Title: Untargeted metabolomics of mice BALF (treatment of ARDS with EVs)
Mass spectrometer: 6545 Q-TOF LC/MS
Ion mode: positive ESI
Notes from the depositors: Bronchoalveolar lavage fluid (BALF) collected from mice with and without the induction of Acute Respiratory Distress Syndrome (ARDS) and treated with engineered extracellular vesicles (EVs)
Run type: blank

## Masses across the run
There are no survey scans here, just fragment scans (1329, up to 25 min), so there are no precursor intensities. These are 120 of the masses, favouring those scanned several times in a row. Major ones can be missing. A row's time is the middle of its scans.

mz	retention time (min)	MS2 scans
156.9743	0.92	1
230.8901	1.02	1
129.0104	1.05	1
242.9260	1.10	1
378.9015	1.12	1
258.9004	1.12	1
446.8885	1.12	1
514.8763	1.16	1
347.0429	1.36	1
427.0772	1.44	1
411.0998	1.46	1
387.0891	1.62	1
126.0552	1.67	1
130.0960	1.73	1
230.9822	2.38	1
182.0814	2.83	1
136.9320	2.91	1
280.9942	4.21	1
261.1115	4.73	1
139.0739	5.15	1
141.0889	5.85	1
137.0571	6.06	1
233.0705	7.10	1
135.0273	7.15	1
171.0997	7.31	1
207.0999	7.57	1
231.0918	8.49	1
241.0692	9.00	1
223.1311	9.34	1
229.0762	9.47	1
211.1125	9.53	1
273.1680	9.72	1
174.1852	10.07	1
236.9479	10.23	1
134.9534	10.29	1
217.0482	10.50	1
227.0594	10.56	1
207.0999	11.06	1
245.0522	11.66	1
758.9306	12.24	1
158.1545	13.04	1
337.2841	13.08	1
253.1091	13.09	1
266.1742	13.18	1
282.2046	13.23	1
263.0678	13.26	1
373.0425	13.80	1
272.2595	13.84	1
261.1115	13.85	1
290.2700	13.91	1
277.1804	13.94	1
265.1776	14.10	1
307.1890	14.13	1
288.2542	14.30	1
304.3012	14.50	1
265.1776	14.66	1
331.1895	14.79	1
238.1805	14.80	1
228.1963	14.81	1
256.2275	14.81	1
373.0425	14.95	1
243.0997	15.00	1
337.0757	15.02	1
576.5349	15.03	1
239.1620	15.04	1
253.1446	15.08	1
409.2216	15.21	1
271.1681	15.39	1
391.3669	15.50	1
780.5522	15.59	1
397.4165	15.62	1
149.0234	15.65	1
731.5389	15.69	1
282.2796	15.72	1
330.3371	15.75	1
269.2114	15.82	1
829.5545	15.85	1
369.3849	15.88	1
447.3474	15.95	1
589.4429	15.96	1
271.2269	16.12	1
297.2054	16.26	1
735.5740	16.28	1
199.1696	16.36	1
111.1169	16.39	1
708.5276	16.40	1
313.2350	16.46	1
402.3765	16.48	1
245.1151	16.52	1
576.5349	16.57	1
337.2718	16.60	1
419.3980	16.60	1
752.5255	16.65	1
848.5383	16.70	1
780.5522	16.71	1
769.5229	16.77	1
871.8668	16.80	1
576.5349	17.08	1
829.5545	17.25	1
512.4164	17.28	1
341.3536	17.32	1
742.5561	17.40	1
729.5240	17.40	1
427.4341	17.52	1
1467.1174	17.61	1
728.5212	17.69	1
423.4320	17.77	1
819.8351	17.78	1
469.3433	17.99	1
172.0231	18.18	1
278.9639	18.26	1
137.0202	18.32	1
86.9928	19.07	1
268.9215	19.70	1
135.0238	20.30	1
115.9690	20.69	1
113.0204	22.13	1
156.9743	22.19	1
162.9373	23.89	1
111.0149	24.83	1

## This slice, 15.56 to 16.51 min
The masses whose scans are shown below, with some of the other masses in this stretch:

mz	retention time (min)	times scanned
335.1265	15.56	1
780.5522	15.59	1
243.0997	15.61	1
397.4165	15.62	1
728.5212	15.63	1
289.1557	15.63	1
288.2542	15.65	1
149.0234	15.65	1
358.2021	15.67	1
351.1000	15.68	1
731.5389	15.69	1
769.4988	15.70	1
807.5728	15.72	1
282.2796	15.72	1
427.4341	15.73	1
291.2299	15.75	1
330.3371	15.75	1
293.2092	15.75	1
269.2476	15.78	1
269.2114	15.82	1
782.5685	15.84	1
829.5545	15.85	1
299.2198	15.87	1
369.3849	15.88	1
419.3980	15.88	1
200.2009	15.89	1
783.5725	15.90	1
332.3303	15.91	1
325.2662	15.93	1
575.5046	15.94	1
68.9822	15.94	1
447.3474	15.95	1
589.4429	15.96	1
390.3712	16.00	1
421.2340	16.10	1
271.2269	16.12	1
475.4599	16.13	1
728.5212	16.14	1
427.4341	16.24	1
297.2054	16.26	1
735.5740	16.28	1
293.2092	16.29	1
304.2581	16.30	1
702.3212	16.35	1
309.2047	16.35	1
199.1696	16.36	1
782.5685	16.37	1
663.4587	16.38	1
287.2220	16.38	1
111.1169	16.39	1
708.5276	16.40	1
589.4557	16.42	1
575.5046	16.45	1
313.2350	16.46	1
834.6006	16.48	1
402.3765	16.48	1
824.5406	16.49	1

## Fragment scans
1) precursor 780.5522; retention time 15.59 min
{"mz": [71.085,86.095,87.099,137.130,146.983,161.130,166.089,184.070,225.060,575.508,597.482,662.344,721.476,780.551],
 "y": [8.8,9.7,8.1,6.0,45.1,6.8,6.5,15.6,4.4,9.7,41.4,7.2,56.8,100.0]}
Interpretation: Likely formula C42H80NO8P ([M+Na]+, ion C42H80NNaO8P+). Likely class: Glycerophospholipids.
Peaks:
71.085: C5H11+
146.983: C2H5NaO4P+
721.476: C39H71NaO8P+ (loss of C3H9N)
780.551: precursor

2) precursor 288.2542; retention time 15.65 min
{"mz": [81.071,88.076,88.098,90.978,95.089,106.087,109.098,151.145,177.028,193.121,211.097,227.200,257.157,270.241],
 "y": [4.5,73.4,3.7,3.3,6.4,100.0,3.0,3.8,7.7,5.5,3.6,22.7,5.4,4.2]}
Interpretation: Putatively Lauryl diethanolamide (C16H33NO3, [M+H]+): C(CCCCC)CCCCCC(=O)N(CCO)CCO The spectrum does not place double bonds or branches.
Peaks:
88.076: C4H10NO+
106.087: C4H12NO2+
227.200: C14H27O2+ (loss of C2H7NO)

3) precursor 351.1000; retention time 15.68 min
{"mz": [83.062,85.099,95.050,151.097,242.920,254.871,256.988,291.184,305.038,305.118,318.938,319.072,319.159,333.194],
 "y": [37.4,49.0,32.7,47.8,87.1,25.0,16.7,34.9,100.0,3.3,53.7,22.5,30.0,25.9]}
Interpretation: Precursor loses CH4O to 319.072. No confident formula. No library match.

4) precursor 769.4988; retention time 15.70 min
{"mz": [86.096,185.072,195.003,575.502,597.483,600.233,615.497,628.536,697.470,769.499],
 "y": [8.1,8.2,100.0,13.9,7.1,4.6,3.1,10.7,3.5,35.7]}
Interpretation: Likely formula C40H75O10P ([M+Na]+, ion C40H75NaO10P+). Likely class: Glycerophospholipids.
Peaks:
195.003: C3H9NaO6P+
769.499: precursor

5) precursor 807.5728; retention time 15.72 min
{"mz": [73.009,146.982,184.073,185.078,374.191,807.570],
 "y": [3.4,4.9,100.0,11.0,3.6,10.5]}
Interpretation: A weak lead: PC 38:6, C46H80NO8P, [M+H]+. The selected precursor is its M+1 isotope peak.

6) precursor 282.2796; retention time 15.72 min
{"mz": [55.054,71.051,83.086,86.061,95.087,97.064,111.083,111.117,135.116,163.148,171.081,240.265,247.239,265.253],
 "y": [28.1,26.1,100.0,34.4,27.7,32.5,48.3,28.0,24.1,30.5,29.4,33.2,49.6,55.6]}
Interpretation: Likely formula C18H35NO ([M+H]+, ion C18H36NO+).
Peaks:
55.054: C4H7+
83.086: C6H11+
86.061: C4H8NO+
95.087: C7H11+
97.064: C6H9O+
111.117: C8H15+
135.116: C10H15+
265.253: C18H33O+ (loss of NH3)

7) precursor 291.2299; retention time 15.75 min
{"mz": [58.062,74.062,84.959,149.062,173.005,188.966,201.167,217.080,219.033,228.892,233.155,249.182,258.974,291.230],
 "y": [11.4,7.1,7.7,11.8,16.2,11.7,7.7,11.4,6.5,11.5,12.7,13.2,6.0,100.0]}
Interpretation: Tentative composition C17H32NaO2+. Another ion of the same compound would help confirm this.

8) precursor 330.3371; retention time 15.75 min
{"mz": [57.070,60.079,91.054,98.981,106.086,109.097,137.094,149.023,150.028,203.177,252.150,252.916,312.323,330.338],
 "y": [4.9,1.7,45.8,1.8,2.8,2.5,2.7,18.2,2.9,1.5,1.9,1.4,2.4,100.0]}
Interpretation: Tentative composition C20H44NO2+. A better scan would help confirm this.

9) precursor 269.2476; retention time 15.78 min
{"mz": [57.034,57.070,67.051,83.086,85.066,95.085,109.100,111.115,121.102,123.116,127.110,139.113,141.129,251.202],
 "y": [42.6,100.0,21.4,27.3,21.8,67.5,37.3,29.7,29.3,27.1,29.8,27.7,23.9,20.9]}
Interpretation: Ion formula C17H33O2+; adduct and structure open.
Peaks:
57.034: C3H5O+
57.070: C4H9+
83.086: C6H11+
85.066: C5H9O+
95.085: C7H11+
121.102: C9H13+
123.116: C9H15+
139.113: C9H15O+

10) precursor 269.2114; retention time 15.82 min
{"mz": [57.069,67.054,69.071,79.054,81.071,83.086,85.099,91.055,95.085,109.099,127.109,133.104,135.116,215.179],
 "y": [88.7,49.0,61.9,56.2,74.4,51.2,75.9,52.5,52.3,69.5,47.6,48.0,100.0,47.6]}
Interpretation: Ion formula C16H29O3+; adduct and structure open.

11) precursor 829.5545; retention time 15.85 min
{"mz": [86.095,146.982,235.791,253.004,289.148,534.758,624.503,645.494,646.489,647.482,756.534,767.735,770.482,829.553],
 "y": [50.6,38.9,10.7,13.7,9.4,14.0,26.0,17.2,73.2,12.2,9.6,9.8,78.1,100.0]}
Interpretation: A weak lead: PC 38:6, C46H80NO8P, [M+Na]+. The selected precursor is its M+1 isotope peak.

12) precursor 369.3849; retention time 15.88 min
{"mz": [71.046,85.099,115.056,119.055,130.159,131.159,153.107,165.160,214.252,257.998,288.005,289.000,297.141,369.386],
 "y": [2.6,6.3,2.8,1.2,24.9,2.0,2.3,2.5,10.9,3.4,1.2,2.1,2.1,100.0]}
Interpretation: Tentative composition C23H49N2O+.
Peaks:
130.159: C8H20N+
214.252: C14H32N+
369.386: precursor

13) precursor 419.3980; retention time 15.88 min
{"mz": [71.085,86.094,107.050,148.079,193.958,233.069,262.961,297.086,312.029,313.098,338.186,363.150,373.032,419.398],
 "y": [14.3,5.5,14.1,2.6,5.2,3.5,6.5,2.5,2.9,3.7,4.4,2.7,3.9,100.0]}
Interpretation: No confident formula. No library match.

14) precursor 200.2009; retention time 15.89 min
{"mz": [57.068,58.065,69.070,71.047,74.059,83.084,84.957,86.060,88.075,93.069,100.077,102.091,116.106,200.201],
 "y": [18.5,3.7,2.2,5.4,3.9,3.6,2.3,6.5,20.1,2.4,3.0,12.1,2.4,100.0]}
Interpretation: [M+H]+ of C12H25NO; probably Dodecanamide, CCCCCCCCCCCC(N)=O or a near isomer. Likely class: Fatty Acyls.
Peaks:
58.065: C3H8N+
69.070: C5H9+
74.059: C3H8NO+
86.060: C4H8NO+
88.075: C4H10NO+
93.069: C7H9+
100.077: C5H10NO+
102.091: C5H12NO+ (loss of C7H14)
116.106: C6H14NO+ (loss of C6H12)
200.201: precursor

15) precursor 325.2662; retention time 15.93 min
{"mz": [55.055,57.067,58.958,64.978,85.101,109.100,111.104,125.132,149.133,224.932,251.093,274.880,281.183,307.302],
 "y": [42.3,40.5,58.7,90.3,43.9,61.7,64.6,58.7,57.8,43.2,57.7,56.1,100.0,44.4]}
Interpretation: No confident formula. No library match.

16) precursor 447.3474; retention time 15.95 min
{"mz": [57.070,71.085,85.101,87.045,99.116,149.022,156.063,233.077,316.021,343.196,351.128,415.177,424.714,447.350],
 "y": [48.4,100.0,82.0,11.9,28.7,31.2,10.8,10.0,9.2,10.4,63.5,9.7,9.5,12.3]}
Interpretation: Likely formula C28H46O4 ([M+H]+, ion C28H47O4+).
Structure candidates for C28H46O4 [M+H]+, most likely first:
bis(3,7-dimethyloctyl) benzene-1,2-dicarboxylate, CC(C)CCCC(C)CCOC(=O)c1ccccc1C(=O)OCCC(C)CCCC(C)C 0.05
bis(2-propylheptyl) benzene-1,2-dicarboxylate, CCCCCC(CCC)COC(=O)c1ccccc1C(=O)OCC(CCC)CCCCC 0.05
bis(7,7-dimethyloctyl) benzene-1,2-dicarboxylate, CC(C)(C)CCCCCCOC(=O)c1ccccc1C(=O)OCCCCCCC(C)(C)C 0.03
none of these 0.87
Peaks:
57.070: C4H9+
71.085: C5H11+
85.101: C6H13+
87.045: C4H7O2+
99.116: C7H15+
447.350: precursor

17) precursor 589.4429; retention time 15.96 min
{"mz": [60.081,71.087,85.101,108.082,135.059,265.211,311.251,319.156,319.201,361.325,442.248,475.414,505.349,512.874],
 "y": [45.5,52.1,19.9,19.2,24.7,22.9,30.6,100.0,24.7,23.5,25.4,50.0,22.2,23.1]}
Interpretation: No confident formula. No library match.

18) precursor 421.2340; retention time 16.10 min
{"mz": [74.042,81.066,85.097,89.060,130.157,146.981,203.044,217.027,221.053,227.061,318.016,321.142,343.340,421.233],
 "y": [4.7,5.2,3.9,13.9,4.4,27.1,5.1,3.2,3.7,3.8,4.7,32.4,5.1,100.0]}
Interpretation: Tentatively Tri(butoxyethyl)phosphate, CCCCOCCOP(=O)(OCCOCCCC)OCCOCCCC (C18H39O7P, [M+Na]+). Likely class: Organic phosphoric acids and derivatives.
Structure candidates for C18H39O7P [M+Na]+, most likely first:
Tri(butoxyethyl)phosphate, CCCCOCCOP(=O)(OCCOCCCC)OCCOCCCC 0.72
none of these 0.28
Peaks:
89.060: C4H9O2+
146.981: C2H5NaO4P+
203.044: C6H13NaO4P+
321.142: C12H27NaO6P+
421.233: precursor

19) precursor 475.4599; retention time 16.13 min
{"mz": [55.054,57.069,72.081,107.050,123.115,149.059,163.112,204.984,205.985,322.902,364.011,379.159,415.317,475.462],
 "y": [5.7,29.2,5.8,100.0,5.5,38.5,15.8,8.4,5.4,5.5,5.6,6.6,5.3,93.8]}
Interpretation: No confident formula. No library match.

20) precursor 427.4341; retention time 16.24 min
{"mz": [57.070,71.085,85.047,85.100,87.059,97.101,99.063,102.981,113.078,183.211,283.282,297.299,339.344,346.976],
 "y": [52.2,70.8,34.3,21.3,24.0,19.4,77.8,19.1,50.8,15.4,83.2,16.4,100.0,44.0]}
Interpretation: No confident formula. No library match.

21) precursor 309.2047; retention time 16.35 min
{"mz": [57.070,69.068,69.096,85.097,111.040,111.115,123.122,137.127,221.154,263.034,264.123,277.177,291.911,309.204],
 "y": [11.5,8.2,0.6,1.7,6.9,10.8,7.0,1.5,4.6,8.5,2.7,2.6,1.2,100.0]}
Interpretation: Likely 2,2,4-Trimethyl-1,3-pentadienol diisobutyrate, CC(C)C(=O)OCC(C)(C)C(OC(=O)C(C)C)C(C)C (C16H30O4, [M+Na]+).

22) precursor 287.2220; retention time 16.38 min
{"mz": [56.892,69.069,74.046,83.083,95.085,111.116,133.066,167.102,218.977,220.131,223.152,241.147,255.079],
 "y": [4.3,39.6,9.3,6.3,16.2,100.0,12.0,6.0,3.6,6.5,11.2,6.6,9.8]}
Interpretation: Comes out with scan 21, and the two masses fit one molecule, C16H30O4, as [M+Na]+ there and [M+H]+ here. Likely 2,2,4-Trimethyl-1,3-pentadienol diisobutyrate, CC(C)C(=O)OCC(C)(C)C(OC(=O)C(C)C)C(C)C (C16H30O4, [M+H]+). Likely class: Carboxylic acids and derivatives. Another ion of the same compound would help confirm this.
Peaks:
69.069: C5H9+
95.085: C7H11+
111.116: C8H15+
133.066: C9H9O+

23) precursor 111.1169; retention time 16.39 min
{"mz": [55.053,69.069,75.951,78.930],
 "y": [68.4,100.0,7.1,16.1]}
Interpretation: Ion formula C8H15+; adduct and structure open. A better scan would help confirm this.

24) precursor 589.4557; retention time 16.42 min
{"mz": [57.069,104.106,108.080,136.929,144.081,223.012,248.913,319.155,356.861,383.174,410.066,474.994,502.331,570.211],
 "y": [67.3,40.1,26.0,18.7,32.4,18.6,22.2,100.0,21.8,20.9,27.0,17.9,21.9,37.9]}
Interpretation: No confident formula. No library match.

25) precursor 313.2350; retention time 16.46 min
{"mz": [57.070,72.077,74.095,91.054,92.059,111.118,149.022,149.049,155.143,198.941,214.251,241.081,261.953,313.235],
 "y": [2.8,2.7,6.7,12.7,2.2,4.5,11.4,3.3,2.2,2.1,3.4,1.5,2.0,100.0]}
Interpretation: No confident formula. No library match.

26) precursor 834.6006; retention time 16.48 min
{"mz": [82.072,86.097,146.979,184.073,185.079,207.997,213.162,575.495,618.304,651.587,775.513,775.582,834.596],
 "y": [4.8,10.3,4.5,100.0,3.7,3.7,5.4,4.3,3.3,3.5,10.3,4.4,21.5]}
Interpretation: Likely formula C48H84NO8P ([M+H]+, ion C48H85NO8P+). Likely class: Glycerophospholipids.
Peaks:
86.097: C5H12N+
184.073: C5H15NO4P+
834.596: precursor

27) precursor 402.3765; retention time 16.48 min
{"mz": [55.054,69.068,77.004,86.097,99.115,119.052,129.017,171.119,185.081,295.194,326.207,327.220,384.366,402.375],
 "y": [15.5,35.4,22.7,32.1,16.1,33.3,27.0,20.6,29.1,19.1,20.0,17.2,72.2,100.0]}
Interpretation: Precursor loses H2O to 384.366. No confident formula. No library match.

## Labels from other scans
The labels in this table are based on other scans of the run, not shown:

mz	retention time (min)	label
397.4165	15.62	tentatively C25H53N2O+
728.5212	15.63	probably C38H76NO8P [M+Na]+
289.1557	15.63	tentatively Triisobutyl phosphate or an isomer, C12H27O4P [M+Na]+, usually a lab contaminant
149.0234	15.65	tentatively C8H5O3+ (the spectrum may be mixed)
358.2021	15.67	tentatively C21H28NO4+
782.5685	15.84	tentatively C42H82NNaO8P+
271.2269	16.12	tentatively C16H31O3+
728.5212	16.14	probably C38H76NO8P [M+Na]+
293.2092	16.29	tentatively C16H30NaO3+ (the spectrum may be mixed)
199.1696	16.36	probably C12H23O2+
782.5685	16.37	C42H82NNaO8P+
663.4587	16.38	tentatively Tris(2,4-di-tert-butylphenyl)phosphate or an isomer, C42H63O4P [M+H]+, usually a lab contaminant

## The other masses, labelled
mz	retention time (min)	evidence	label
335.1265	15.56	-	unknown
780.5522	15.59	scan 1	probably C42H80NO8P [M+Na]+
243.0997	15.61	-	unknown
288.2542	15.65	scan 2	putatively Lauryl diethanolamide or an isomer, C16H33NO3 [M+H]+, usually a lab contaminant
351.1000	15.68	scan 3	unknown
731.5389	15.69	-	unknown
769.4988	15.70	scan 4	probably C40H75O10P [M+Na]+
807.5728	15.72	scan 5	perhaps an isotope peak of C46H81NO8P+
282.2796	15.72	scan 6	probably C18H35NO [M+H]+
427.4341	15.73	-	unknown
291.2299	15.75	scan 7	tentatively C17H32NaO2+
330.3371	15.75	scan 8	tentatively C20H44NO2+
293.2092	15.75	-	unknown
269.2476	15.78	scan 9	C17H33O2+
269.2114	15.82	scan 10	probably C16H29O3+
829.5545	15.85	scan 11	perhaps an isotope peak of C46H80NNaO8P+
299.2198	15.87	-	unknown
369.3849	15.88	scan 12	tentatively C23H49N2O+
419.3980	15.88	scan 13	unknown
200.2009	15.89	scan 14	likely Dodecanamide or an isomer, C12H25NO [M+H]+, usually a lab contaminant
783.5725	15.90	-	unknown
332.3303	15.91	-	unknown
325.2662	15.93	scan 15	unknown
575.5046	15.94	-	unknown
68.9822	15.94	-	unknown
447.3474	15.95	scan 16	probably C28H46O4 [M+H]+
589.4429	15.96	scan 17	unknown
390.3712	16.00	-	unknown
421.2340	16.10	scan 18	tentatively Tri(butoxyethyl)phosphate, C18H39O7P [M+Na]+, usually a lab contaminant
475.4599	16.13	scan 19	unknown
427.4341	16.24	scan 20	unknown
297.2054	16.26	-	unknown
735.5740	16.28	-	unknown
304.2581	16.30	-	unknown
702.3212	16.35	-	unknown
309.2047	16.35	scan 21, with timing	probably [M+Na]+ of the molecule that gives 287.2220 (C16H30O4), usually a lab contaminant
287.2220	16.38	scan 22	likely 2,2,4-Trimethyl-1,3-pentadienol diisobutyrate, C16H30O4 [M+H]+, usually a lab contaminant
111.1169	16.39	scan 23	probably C8H15+
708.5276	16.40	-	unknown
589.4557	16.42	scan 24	unknown
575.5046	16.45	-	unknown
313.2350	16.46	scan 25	unknown
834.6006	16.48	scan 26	probably C48H84NO8P [M+H]+
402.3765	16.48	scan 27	unknown
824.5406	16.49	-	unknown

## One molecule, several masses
- At 16.38 min, 2 masses probably come from one molecule, likely 2,2,4-Trimethyl-1,3-pentadienol diisobutyrate (C16H30O4), usually a lab contaminant: 287.2220 [M+H]+ and 309.2047 [M+Na]+.